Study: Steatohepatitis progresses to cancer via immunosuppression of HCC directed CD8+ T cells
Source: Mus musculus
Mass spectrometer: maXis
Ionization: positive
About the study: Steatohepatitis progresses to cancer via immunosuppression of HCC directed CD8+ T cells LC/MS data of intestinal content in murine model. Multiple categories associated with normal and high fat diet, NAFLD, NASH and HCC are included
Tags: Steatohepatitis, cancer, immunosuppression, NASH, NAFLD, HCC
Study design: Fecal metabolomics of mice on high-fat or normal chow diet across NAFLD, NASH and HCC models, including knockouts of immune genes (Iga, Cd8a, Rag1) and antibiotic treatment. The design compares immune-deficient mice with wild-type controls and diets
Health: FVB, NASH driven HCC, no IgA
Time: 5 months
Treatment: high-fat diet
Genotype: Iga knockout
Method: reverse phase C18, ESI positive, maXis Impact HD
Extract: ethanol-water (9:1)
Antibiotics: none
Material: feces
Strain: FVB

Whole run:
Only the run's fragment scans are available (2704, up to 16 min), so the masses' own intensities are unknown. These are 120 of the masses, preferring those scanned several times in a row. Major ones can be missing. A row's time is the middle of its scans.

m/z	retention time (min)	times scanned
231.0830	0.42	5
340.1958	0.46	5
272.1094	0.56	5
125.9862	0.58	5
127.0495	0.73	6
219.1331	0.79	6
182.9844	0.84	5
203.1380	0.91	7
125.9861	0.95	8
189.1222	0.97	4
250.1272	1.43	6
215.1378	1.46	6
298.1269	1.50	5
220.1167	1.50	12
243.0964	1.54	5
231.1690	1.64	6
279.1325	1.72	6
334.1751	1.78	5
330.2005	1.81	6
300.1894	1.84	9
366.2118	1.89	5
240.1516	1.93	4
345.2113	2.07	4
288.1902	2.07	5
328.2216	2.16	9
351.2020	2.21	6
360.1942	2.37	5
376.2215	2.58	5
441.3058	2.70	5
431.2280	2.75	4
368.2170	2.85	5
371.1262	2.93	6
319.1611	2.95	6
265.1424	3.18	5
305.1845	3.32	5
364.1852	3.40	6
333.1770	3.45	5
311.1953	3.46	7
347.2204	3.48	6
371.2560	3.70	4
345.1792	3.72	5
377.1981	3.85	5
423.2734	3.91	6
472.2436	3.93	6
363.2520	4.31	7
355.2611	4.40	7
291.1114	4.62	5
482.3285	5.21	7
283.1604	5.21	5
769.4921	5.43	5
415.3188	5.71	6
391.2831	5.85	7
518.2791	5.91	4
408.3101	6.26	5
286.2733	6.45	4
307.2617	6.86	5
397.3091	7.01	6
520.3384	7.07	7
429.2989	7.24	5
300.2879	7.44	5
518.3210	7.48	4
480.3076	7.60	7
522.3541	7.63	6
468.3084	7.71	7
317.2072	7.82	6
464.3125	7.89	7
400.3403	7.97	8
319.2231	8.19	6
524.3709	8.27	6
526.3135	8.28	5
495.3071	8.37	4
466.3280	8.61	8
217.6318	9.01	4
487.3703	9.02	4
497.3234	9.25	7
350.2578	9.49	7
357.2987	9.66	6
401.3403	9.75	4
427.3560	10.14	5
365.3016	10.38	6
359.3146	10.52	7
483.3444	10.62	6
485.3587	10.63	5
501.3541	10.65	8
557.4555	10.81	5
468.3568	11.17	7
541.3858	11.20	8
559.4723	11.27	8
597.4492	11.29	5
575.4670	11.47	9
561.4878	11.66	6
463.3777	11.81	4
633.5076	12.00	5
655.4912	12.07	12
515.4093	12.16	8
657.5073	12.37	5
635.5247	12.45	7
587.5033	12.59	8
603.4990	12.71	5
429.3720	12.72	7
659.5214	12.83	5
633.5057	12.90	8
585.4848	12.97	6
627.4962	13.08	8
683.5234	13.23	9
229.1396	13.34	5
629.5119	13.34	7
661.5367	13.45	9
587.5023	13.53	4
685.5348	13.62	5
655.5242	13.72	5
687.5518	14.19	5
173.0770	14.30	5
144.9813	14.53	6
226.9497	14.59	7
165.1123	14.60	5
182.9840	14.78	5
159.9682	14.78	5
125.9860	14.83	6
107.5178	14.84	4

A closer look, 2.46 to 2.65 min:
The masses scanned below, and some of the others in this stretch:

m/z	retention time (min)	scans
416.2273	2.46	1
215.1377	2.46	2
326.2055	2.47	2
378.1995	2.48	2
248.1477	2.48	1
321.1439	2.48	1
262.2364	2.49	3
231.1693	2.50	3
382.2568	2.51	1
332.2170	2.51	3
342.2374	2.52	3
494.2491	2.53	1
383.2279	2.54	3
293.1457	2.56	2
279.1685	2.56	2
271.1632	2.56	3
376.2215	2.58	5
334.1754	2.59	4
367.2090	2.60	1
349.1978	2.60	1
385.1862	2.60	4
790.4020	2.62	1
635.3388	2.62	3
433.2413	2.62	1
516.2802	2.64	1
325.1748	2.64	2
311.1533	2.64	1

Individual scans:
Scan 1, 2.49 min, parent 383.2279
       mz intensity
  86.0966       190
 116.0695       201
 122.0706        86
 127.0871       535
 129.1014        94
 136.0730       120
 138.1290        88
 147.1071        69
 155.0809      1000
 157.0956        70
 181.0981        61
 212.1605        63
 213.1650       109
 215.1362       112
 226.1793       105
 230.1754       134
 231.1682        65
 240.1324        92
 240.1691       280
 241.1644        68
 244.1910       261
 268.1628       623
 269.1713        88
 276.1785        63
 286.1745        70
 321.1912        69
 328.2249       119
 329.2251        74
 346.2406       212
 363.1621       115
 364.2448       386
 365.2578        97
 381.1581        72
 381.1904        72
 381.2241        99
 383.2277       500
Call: Tentative composition C18H31N4O5+. Confidence 0.58.
Peaks:
  m/z 383.2277 C18H31N4O5+ precursor
  m/z 321.1912 C16H25N4O3+ loss of C2H6O2
  m/z 286.1745 C13H24N3O4+ loss of C5H7NO
  m/z 276.1785 C13H26NO5+
  m/z 268.1628 C13H22N3O3+
  m/z 244.1910 C13H26NO3+
  m/z 241.1644 C11H21N4O2+
  m/z 240.1691 C12H22N3O2+
  m/z 240.1324 C11H18N3O3+
  m/z 231.1682 C11H23N2O3+
  m/z 230.1754 C12H24NO3+
  m/z 226.1793 C13H24NO2+
  m/z 157.0956 C7H13N2O2+
  m/z 155.0809 C7H11N2O2+
  m/z 129.1014 C6H13N2O+
  m/z 127.0871 C6H11N2O+
  m/z 122.0706 C6H8N3+
  m/z 116.0695 C5H10NO2+
  m/z 86.0966 C5H12N+
Possible structures for C18H30N4O5 [M+H]+ (probability):
  CCC(C)C(NC(=O)C1CCCN1C(=O)CN)C(=O)N1CCCC1C(=O)O: 19%
  CC(C)CC(NC(=O)C1CCCN1C(=O)CN)C(=O)N1CCCC1C(=O)O (in silico): 3%
  none of these: 78%

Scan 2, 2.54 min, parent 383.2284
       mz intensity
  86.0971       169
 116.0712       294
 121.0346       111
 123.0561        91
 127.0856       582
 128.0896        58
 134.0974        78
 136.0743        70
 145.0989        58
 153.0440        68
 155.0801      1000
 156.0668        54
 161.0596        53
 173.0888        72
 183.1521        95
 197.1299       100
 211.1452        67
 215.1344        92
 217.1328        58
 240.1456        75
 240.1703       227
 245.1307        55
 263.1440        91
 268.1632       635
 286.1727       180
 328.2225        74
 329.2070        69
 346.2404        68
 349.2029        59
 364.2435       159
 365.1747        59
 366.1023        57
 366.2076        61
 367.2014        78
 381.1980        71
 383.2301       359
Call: C18H31N4O5+; most likely C18H30N4O5 as [M+H]+. No structure assigned. Confidence 0.98. Likely class: Polypeptides.
Peaks:
  m/z 383.2301 C18H31N4O5+ precursor
  m/z 329.2070 C16H29N2O5+ loss of C2H2N2
  m/z 328.2225 C16H30N3O4+ loss of C2HNO
  m/z 268.1632 C13H22N3O3+
  m/z 240.1703 C12H22N3O2+
  m/z 217.1328 C13H17N2O+
  m/z 161.0596 C10H9O2+
  m/z 155.0801 C7H11N2O2+
  m/z 136.0743 C8H10NO+
  m/z 127.0856 C6H11N2O+
  m/z 116.0712 C5H10NO2+
  m/z 86.0971 C5H12N+
Possible structures for C18H30N4O5 [M+H]+ (probability):
  CCC(C)C(NC(=O)C1CCCN1C(=O)CN)C(=O)N1CCCC1C(=O)O: 13%
  CC(C)CC(NC(=O)C1CCCN1C(=O)CN)C(=O)N1CCCC1C(=O)O (in silico): 5%
  none of these: 82%

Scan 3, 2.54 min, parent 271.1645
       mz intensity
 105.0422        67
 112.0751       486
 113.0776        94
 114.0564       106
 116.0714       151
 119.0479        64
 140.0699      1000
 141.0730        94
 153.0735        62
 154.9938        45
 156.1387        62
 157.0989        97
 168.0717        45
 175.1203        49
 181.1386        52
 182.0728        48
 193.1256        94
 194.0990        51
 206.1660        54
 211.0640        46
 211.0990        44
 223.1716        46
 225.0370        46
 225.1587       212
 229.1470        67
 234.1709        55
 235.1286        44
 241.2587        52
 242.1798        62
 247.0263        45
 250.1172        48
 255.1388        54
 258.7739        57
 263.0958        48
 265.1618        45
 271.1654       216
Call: C13H23N2O4+; most likely C13H22N2O4 as [M+H]+. No structure assigned. Confidence 0.84. Likely class: Carboxylic acids and derivatives.
Peaks:
  m/z 271.1654 C13H23N2O4+ precursor
  m/z 225.1587 C12H21N2O2+ loss of CH2O2
  m/z 156.1387 C9H18NO+
  m/z 140.0699 C7H10NO2+
  m/z 119.0479 C8H7O+
  m/z 116.0714 C5H10NO2+
  m/z 112.0751 C6H10NO+

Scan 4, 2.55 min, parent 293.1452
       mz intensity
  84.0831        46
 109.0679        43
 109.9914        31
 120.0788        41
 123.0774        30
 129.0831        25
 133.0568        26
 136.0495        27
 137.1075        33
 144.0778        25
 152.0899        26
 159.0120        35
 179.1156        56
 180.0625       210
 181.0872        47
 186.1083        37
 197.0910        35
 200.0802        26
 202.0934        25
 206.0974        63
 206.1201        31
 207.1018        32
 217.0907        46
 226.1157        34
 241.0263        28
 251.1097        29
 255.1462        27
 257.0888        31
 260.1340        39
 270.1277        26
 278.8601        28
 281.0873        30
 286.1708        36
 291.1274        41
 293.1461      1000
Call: Appears at about the same time as scan 3, and the two masses fit one molecule, C13H22N2O4, as [M+H]+ there and [M+Na]+ here. The ion is then C13H22N2NaO4+.

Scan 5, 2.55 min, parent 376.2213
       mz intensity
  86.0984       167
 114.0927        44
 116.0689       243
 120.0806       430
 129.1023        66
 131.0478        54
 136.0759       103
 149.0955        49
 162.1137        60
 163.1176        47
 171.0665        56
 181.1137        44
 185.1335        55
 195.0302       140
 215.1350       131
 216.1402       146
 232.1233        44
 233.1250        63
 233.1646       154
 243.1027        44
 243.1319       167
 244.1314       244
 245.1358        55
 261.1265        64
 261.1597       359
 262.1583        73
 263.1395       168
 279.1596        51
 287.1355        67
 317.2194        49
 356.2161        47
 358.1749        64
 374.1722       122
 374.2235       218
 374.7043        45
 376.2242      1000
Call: C20H30N3O4+; most likely C20H29N3O4 as [M+H]+. No structure assigned. Confidence 0.82.
Peaks:
  m/z 376.2242 C20H30N3O4+ precursor
  m/z 317.2194 C19H29N2O2+ loss of CHNO2
  m/z 279.1596 C16H23O4+ loss of C4H7N3
  m/z 263.1395 C14H19N2O3+
  m/z 262.1583 C19H20N+
  m/z 261.1597 C15H21N2O2+
  m/z 261.1265 C19H17O+
  m/z 244.1314 C15H18NO2+
  m/z 243.1319 C11H19N2O4+
  m/z 243.1027 C18H13N+•
  m/z 233.1646 C14H21N2O+
  m/z 232.1233 C18H16+•
  m/z 171.0665 C11H9NO+•
  m/z 162.1137 C10H14N2+•
  m/z 149.0955 C10H13O+
  m/z 136.0759 C8H10NO+
  m/z 131.0478 C9H7O+
  m/z 129.1023 C6H13N2O+
  m/z 120.0806 C8H10N+
Possible structures for C20H29N3O4 [M+H]+ (probability):
  Leu-Phe-Pro, CC(C)CC(N)C(=O)NC(Cc1ccccc1)C(=O)N1CCCC1C(=O)O: 20%
  Ile-Phe-Pro, CCC(C)C(N)C(=O)NC(Cc1ccccc1)C(=O)N1CCCC1C(=O)O: 19%
  Phe-Leu-Pro, CC(C)CC(NC(=O)C(N)Cc1ccccc1)C(=O)N1CCCC1C(=O)O: 5%
  Phe-Ile-Pro, CCC(C)C(NC(=O)C(N)Cc1ccccc1)C(=O)N1CCCC1C(=O)O: 4%
  none of these: 52%

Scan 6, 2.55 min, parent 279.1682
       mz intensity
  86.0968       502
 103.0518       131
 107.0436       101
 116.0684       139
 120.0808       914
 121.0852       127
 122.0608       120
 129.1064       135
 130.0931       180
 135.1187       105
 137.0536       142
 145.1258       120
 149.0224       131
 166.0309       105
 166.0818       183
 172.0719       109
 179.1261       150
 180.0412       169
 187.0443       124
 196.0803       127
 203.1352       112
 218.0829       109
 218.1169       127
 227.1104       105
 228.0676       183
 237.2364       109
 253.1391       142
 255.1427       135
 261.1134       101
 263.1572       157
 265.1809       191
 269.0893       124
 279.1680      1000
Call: [M+H]+ of C15H22N2O3; a weak lead is H-Leu-Phe-OH, CC(C)CC(N)C(=O)NC(Cc1ccccc1)C(=O)O or something close to it.

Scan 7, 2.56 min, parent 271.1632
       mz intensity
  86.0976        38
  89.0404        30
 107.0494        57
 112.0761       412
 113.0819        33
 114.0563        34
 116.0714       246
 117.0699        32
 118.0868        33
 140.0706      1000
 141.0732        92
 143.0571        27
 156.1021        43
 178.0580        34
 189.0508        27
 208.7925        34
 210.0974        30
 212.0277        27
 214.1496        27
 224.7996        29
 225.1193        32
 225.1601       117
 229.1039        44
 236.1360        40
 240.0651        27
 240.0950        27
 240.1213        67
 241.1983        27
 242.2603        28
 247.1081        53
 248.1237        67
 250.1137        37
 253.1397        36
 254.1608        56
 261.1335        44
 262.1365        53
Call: C13H23N2O4+; most likely C13H22N2O4 as [M+H]+. No structure assigned. Confidence 0.77. Likely class: Carboxylic acids and derivatives.
Peaks:
  m/z 240.1213 C12H18NO4+ loss of CH5N
  m/z 225.1601 C12H21N2O2+ loss of CH2O2
  m/z 156.1021 C8H14NO2+
  m/z 140.0706 C7H10NO2+
  m/z 116.0714 C5H10NO2+
  m/z 112.0761 C6H10NO+
  m/z 107.0494 C7H7O+

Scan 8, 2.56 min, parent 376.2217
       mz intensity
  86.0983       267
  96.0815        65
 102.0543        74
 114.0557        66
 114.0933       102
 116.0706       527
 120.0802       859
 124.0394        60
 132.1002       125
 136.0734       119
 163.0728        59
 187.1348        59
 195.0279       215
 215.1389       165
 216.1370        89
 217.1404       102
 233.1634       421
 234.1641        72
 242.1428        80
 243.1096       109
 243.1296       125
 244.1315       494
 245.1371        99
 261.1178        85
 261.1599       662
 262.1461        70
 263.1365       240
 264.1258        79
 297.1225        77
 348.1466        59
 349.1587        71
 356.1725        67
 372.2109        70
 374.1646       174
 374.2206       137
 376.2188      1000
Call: Tentative composition C20H30N3O4+. Confidence 0.73.
Peaks:
  m/z 376.2188 C20H30N3O4+ precursor
  m/z 263.1365 C14H19N2O3+
  m/z 261.1599 C15H21N2O2+
  m/z 244.1315 C15H18NO2+
  m/z 233.1634 C14H21N2O+
  m/z 216.1370 C14H18NO+
  m/z 215.1389 C10H19N2O3+
  m/z 195.0279 C7H5N3O4+•
  m/z 124.0394 C6H6NO2+
  m/z 120.0802 C8H10N+
  m/z 116.0706 C5H10NO2+
  m/z 114.0557 C5H8NO2+
  m/z 102.0543 C4H8NO2+
  m/z 96.0815 C6H10N+
Possible structures for C20H29N3O4 [M+H]+ (probability):
  NCCCCCC(=O)NC(Cc1ccccc1)C(=O)N1CCCC1C(=O)O (in silico): 16%
  none of these: 84%

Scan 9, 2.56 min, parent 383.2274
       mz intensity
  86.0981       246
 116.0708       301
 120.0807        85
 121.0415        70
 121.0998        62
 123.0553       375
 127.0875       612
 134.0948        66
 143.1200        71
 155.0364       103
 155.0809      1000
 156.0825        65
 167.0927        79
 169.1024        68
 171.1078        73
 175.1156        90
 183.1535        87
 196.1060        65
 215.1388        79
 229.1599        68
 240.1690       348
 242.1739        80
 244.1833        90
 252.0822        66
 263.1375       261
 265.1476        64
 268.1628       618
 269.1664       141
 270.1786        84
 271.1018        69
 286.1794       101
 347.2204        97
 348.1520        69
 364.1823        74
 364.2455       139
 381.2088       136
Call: Tentative composition C18H31N4O5+. Confidence 0.62.
Peaks:
  m/z 286.1794 C16H22N4O+•
  m/z 271.1018 C10H15N4O5+
  m/z 270.1786 C13H24N3O3+
  m/z 268.1628 C13H22N3O3+
  m/z 263.1375 C14H19N2O3+
  m/z 240.1690 C12H22N3O2+
  m/z 215.1388 C10H19N2O3+
  m/z 196.1060 C9H14N3O2+
  m/z 167.0927 C7H11N4O+
  m/z 155.0809 C7H11N2O2+
  m/z 123.0553 C6H7N2O+
  m/z 121.0998 C9H13+
  m/z 120.0807 C8H10N+
  m/z 116.0708 C5H10NO2+
Possible structures for C18H30N4O5 [M+H]+ (probability):
  CCC(C)C(NC(=O)C1CCCN1C(=O)CN)C(=O)N1CCCC1C(=O)O: 15%
  CC(C)CC(NC(=O)C1CCCN1C(=O)CN)C(=O)N1CCCC1C(=O)O (in silico): 3%
  none of these: 82%

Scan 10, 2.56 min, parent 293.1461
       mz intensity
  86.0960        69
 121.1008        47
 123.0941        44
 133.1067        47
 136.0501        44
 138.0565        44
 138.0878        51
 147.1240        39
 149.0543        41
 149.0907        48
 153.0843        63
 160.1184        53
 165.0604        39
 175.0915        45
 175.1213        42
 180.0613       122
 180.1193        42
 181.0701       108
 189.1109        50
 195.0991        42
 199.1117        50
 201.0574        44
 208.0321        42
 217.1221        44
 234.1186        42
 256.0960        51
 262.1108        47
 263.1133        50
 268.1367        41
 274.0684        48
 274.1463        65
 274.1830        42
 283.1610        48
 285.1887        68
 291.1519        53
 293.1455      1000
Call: Comes out with scan 3, and together they fit one molecule, C13H22N2O4, as [M+H]+ there and [M+Na]+ here. So this ion is probably C13H22N2NaO4+.

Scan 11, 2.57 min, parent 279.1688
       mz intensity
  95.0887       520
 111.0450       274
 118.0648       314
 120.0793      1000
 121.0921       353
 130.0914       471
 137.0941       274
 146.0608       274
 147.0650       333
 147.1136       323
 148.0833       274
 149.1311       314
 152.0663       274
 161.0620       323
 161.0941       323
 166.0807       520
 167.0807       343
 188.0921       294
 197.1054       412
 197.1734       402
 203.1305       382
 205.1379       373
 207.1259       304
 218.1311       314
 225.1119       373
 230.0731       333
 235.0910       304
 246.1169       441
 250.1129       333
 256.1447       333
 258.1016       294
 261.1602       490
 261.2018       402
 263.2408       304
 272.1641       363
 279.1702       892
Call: Tentative composition C15H23N2O3+. Some main peaks are unassigned, so the spectrum may be mixed.

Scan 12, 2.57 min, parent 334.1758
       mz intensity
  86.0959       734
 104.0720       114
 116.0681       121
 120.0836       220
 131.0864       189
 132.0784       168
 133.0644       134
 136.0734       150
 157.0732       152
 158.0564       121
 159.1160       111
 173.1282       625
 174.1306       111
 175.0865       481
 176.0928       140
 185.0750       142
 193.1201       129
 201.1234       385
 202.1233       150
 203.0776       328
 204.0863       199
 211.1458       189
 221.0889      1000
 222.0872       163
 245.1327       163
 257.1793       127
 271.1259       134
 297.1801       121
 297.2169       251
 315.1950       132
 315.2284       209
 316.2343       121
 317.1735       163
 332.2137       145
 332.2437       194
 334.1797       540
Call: By mass alone: 159.1160 C12H15+, 86.0959 C5H12N+. No confident formula. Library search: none.

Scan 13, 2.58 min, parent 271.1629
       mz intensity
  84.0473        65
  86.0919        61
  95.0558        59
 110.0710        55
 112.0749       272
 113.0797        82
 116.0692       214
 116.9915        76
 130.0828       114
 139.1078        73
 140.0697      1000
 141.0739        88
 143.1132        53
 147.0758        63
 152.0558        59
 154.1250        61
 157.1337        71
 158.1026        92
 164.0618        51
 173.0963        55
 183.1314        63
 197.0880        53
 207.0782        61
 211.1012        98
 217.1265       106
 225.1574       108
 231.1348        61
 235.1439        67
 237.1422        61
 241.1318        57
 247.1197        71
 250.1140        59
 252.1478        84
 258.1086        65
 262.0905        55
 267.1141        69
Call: C13H23N2O4+; most likely C13H22N2O4 as [M+H]+. No structure assigned. This scan alone may not settle the call. Confidence 0.71.
Peaks:
  m/z 235.1439 C13H19N2O2+ loss of 2 H2O
  m/z 231.1348 C10H19N2O4+ loss of C3H4
  m/z 225.1574 C12H21N2O2+ loss of CH2O2
  m/z 173.0963 C12H13O+
  m/z 157.1337 C8H17N2O+
  m/z 147.0758 C5H11N2O3+
  m/z 140.0697 C7H10NO2+
  m/z 116.9915 C2HN2O4+
  m/z 116.0692 C5H10NO2+
  m/z 112.0749 C6H10NO+

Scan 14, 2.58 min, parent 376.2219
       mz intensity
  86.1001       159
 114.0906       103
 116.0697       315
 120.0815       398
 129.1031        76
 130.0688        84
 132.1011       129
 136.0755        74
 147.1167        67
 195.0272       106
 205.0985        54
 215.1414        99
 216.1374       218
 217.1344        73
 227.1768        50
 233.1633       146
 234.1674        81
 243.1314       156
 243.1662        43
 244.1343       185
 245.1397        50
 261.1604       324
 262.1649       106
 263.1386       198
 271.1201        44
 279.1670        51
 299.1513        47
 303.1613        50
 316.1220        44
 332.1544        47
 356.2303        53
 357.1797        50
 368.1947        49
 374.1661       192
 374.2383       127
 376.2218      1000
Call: Tentative composition C20H30N3O4+. Confidence 0.65.
Peaks:
  m/z 376.2218 C20H30N3O4+ precursor
  m/z 299.1513 C18H21NO3+•
  m/z 271.1201 C16H17NO3+•
  m/z 263.1386 C14H19N2O3+
  m/z 261.1604 C15H21N2O2+
  m/z 243.1314 C11H19N2O4+
  m/z 233.1633 C14H21N2O+
  m/z 217.1344 C13H17N2O+
  m/z 216.1374 C14H18NO+
  m/z 215.1414 C15H19O+
  m/z 195.0272 C7H5N3O4+•
  m/z 147.1167 C11H15+
  m/z 136.0755 C8H10NO+
  m/z 132.1011 C6H14NO2+
  m/z 120.0815 C8H10N+
  m/z 116.0697 C5H10NO2+
  m/z 114.0906 C6H12NO+
Possible structures for C20H29N3O4 [M+H]+ (probability):
  Leu-Phe-Pro, CC(C)CC(N)C(=O)NC(Cc1ccccc1)C(=O)N1CCCC1C(=O)O: 20%
  Ile-Phe-Pro, CCC(C)C(N)C(=O)NC(Cc1ccccc1)C(=O)N1CCCC1C(=O)O: 19%
  Phe-Leu-Pro, CC(C)CC(NC(=O)C(N)Cc1ccccc1)C(=O)N1CCCC1C(=O)O: 6%
  Phe-Ile-Pro, CCC(C)C(NC(=O)C(N)Cc1ccccc1)C(=O)N1CCCC1C(=O)O: 4%
  none of these: 51%

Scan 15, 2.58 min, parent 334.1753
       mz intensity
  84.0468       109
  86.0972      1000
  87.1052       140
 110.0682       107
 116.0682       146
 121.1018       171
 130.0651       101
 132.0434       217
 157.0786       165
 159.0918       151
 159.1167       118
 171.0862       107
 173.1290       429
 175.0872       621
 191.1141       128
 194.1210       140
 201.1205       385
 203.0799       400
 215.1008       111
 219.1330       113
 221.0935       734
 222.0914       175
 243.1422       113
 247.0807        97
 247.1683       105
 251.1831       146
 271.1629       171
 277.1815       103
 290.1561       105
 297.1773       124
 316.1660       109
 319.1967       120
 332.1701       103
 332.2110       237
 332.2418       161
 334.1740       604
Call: C17H24N3O4+; most likely C17H23N3O4 as [M+H]+. No structure assigned. Confidence 0.75.
Peaks:
  m/z 334.1740 C17H24N3O4+ precursor
  m/z 316.1660 C17H22N3O3+ loss of H2O
  m/z 247.1683 C16H23O2+ loss of CHN3O2
  m/z 222.0914 C15H12NO+
  m/z 221.0935 C14H11N3+•
  m/z 219.1330 C9H19N2O4+
  m/z 215.1008 C9H15N2O4+
  m/z 203.0799 C11H11N2O2+
  m/z 175.0872 C10H11N2O+
  m/z 173.1290 C8H17N2O2+
  m/z 159.1167 C12H15+
  m/z 159.0918 C10H11N2+
  m/z 132.0434 C8H6NO+
  m/z 130.0651 C9H8N+
  m/z 121.1018 C9H13+
  m/z 86.0972 C5H12N+

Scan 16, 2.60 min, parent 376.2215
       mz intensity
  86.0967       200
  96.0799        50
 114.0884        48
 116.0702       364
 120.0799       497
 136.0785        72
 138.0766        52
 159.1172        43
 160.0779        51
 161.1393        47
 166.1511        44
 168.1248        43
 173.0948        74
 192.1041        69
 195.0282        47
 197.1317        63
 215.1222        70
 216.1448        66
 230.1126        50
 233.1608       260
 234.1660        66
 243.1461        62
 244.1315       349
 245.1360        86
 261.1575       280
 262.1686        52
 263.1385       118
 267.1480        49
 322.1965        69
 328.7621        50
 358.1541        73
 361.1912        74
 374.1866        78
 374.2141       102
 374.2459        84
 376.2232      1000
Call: C20H30N3O4+; most likely C20H29N3O4 as [M+H]+. No structure assigned. Confidence 0.85.
Peaks:
  m/z 376.2232 C20H30N3O4+ precursor
  m/z 267.1480 C17H19N2O+
  m/z 263.1385 C14H19N2O3+
  m/z 262.1686 C15H22N2O2+•
  m/z 261.1575 C15H21N2O2+
  m/z 244.1315 C15H18NO2+
  m/z 230.1126 C9H16N3O4+
  m/z 197.1317 C15H17+
  m/z 173.0948 C12H13O+
  m/z 159.1172 C12H15+
  m/z 138.0766 C4H12NO4+
  m/z 120.0799 C8H10N+
  m/z 116.0702 C5H10NO2+
  m/z 96.0799 C6H10N+
  m/z 86.0967 C5H12N+
Possible structures for C20H29N3O4 [M+H]+ (probability):
  Leu-Phe-Pro, CC(C)CC(N)C(=O)NC(Cc1ccccc1)C(=O)N1CCCC1C(=O)O: 20%
  Ile-Phe-Pro, CCC(C)C(N)C(=O)NC(Cc1ccccc1)C(=O)N1CCCC1C(=O)O: 20%
  Phe-Leu-Pro, CC(C)CC(NC(=O)C(N)Cc1ccccc1)C(=O)N1CCCC1C(=O)O: 7%
  Phe-Ile-Pro, CCC(C)C(NC(=O)C(N)Cc1ccccc1)C(=O)N1CCCC1C(=O)O: 7%
  none of these: 46%

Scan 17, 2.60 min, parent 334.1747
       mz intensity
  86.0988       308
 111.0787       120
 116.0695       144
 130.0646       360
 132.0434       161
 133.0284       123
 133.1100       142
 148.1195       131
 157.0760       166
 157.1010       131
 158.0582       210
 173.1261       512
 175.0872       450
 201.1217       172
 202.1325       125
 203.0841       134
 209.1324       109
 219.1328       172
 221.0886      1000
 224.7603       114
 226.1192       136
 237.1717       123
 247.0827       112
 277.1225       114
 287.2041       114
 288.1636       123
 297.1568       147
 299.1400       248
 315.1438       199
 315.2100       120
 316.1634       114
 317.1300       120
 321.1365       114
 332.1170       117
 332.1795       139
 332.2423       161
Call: Losses from the precursor: H2O to 316.1634, C5H8O4 to 202.1325. By mass alone: 157.1010 C12H13+, 130.0646 C9H8N+, 116.0695 C5H10NO2+. No confident formula. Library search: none.

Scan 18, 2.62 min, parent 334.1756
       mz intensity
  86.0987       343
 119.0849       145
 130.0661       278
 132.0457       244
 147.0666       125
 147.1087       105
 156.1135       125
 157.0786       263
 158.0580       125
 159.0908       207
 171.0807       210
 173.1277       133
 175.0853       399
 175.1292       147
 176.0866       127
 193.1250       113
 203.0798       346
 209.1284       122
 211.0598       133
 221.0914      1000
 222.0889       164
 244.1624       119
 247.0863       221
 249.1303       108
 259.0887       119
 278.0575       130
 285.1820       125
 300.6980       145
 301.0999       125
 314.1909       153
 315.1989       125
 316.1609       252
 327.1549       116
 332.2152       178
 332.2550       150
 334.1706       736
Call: By mass alone: 159.0908 C10H11N2+, 119.0849 C9H11+. No confident formula. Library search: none.

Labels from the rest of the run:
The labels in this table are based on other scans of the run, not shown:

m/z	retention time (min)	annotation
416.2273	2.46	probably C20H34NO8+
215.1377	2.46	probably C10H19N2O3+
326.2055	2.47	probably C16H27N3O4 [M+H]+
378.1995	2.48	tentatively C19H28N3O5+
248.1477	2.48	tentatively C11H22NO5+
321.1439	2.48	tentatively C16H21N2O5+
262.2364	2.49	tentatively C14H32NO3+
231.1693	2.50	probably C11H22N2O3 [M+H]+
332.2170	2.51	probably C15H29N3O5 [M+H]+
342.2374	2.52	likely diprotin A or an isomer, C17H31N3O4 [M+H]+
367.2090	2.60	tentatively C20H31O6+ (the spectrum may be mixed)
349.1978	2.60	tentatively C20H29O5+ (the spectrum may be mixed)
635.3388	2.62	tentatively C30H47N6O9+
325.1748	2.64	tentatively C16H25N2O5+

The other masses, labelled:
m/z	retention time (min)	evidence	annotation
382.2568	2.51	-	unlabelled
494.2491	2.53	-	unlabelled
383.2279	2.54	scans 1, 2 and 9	probably C18H30N4O5 [M+H]+
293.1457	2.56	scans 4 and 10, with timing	probably [M+Na]+ of the molecule that gives 271.1632 (C13H22N2O4)
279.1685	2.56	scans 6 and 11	tentatively H-Leu-Phe-OH or an isomer, C15H22N2O3 [M+H]+
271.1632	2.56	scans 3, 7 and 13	probably C13H22N2O4 [M+H]+
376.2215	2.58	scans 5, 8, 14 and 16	probably C20H29N3O4 [M+H]+
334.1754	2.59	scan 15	probably C17H23N3O4 [M+H]+
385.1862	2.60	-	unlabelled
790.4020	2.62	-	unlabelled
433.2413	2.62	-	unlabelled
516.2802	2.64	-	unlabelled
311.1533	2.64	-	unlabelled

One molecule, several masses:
- At 2.56 min, 2 masses probably come from one molecule, C13H22N2O4: 271.1632 [M+H]+ and 293.1457 [M+Na]+.